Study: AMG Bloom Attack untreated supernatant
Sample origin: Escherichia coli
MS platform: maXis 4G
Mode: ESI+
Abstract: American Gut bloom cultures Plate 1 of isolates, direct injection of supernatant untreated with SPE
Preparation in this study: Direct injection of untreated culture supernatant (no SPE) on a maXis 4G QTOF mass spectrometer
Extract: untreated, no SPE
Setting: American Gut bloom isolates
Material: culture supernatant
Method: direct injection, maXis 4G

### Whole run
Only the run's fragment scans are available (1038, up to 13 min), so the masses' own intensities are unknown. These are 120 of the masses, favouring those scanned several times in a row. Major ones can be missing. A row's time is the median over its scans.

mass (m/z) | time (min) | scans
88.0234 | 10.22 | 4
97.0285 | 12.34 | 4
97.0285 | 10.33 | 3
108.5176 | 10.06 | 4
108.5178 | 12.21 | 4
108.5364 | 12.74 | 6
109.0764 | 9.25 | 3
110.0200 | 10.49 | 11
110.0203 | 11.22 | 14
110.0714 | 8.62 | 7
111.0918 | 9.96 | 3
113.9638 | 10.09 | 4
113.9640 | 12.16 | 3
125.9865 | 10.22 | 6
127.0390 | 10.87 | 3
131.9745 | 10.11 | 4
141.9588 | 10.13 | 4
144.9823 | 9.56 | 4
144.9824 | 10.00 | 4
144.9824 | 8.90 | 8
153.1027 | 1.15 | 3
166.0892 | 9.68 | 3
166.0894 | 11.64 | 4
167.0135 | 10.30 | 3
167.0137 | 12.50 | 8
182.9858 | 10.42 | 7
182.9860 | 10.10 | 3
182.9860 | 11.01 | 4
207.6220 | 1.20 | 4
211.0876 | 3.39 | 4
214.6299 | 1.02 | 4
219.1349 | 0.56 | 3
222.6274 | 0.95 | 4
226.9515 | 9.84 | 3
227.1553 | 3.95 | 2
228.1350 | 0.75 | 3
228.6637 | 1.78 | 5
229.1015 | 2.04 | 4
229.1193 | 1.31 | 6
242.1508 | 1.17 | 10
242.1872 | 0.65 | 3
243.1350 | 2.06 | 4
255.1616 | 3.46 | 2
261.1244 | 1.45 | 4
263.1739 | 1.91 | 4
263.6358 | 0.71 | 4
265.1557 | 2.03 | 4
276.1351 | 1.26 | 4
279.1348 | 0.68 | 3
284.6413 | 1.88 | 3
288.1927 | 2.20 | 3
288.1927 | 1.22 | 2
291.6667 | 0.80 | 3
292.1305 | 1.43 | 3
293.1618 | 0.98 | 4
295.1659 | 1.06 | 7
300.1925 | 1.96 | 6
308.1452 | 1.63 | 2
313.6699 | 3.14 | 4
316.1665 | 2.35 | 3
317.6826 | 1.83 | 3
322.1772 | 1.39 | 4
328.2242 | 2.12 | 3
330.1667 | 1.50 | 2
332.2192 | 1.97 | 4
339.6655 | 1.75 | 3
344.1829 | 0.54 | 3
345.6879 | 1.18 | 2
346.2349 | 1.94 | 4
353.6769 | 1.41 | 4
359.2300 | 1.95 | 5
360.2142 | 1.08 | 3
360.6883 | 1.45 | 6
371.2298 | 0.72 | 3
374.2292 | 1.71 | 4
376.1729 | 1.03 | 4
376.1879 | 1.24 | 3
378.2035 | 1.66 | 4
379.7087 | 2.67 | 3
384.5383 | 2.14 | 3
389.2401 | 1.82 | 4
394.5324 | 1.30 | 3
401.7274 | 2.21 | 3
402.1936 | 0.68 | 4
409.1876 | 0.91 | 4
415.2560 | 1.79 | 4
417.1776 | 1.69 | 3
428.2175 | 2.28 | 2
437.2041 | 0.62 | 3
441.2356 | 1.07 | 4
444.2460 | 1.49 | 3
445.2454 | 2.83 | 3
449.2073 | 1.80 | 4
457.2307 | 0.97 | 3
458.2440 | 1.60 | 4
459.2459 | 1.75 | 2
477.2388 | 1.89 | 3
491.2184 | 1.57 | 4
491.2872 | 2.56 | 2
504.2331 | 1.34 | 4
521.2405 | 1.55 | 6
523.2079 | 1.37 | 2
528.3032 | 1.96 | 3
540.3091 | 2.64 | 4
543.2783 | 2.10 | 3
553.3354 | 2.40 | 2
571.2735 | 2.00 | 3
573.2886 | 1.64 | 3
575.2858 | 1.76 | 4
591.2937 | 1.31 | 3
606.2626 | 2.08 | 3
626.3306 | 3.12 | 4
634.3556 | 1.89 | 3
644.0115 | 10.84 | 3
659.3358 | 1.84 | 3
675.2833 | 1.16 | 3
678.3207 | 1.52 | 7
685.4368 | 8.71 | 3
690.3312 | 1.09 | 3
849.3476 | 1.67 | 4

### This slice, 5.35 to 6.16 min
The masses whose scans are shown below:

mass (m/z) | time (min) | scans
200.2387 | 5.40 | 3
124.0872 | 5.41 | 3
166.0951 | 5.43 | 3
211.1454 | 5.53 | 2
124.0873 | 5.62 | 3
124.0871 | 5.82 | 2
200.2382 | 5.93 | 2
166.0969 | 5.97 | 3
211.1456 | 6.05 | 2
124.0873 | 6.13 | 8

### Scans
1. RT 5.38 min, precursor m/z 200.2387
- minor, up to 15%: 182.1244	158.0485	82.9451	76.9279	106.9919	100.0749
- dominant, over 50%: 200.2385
Tentative composition C13H30N+. This scan alone may not settle the call.

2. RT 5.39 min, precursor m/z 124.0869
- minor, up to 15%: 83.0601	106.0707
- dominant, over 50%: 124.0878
Ion formula C6H10N3+; adduct and structure open. This scan alone may not settle the call.
Fragment ions: 83.0601 = C4H7N2+ (loss of C2H3N); 124.0878 = precursor

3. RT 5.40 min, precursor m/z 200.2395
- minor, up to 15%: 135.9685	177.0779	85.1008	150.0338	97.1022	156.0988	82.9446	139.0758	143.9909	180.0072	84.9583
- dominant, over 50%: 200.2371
Formula: undetermined. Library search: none.

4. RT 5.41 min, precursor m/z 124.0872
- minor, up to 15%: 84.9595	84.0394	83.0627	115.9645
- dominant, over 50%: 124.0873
Tentative composition C6H10N3+.

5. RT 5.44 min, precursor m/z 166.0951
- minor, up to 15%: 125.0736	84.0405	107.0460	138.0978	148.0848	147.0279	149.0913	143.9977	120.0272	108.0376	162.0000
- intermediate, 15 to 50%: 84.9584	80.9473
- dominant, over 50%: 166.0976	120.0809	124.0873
C8H12N3O+; most likely C8H11N3O as [M+H]+. No structure assigned.

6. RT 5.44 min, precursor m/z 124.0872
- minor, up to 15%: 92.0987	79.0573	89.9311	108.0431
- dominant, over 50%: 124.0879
C6H10N3+; most likely C6H9N3 as [M+H]+. No structure assigned.

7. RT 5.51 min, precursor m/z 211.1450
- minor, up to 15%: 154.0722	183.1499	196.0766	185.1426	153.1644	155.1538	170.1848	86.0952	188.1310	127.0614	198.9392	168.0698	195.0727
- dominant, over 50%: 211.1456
Tentative composition C11H19N2O2+.

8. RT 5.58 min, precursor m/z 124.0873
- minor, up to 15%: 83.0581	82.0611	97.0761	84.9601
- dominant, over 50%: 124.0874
Ion formula C6H10N3+; adduct and structure open.

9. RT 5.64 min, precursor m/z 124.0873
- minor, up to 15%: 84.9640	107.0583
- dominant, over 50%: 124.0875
Tentative composition C6H10N3+. This scan alone may not settle the call.

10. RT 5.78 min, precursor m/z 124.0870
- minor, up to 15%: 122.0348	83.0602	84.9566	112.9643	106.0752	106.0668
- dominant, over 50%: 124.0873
Tentative composition C6H10N3+.

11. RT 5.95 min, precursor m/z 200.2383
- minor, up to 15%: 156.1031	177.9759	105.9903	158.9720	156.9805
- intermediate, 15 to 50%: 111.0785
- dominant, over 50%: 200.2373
Tentative composition C13H30N+.

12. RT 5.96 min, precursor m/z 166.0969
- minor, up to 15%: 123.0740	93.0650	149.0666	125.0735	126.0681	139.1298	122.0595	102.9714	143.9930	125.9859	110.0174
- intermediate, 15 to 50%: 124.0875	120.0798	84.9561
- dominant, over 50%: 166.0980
C8H12N3O+; most likely C8H11N3O as [M+H]+. No structure assigned.

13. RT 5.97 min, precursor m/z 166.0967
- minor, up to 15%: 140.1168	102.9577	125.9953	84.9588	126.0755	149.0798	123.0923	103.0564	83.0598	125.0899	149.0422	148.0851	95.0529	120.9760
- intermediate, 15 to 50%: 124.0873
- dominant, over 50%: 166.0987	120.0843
Tentative composition C8H12N3O+. This scan alone may not settle the call.

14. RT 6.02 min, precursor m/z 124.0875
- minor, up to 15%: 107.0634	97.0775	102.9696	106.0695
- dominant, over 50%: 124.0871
Ion formula C6H10N3+; adduct and structure open. This scan alone may not settle the call.

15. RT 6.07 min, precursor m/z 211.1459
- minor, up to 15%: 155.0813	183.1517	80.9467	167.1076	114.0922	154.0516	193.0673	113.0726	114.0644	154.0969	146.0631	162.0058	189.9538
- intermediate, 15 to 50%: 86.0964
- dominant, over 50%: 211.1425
Losses from the precursor: CO to 183.1517. Low-mass fragments fit 114.0922 C6H12NO+, 86.0964 C5H12N+. Commonly read as 86.0964 (leucine or isoleucine immonium), though other structures fit. Formula: undetermined. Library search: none.

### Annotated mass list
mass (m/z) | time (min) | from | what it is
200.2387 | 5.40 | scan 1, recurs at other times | tentatively C13H30N+ (perhaps background, or a peak's tail)
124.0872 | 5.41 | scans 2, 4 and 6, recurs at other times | probably C6H9N3 [M+H]+ (perhaps background, or a peak's tail)
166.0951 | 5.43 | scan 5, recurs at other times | probably C8H11N3O [M+H]+ (perhaps background, or a peak's tail)
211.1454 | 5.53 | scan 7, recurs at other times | tentatively C11H19N2O2+ (perhaps background, or a peak's tail)
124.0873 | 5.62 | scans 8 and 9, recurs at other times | probably C6H10N3+ (perhaps background, or a peak's tail)
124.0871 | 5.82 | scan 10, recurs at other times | tentatively C6H10N3+ (perhaps background, or a peak's tail)
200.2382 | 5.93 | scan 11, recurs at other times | tentatively C13H30N+ (perhaps background, or a peak's tail)
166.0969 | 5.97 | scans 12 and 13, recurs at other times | probably C8H11N3O [M+H]+ (perhaps background, or a peak's tail)
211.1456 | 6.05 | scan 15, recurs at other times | unknown (perhaps background, or a peak's tail)
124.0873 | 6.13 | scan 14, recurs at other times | probably C6H10N3+ (perhaps background, or a peak's tail)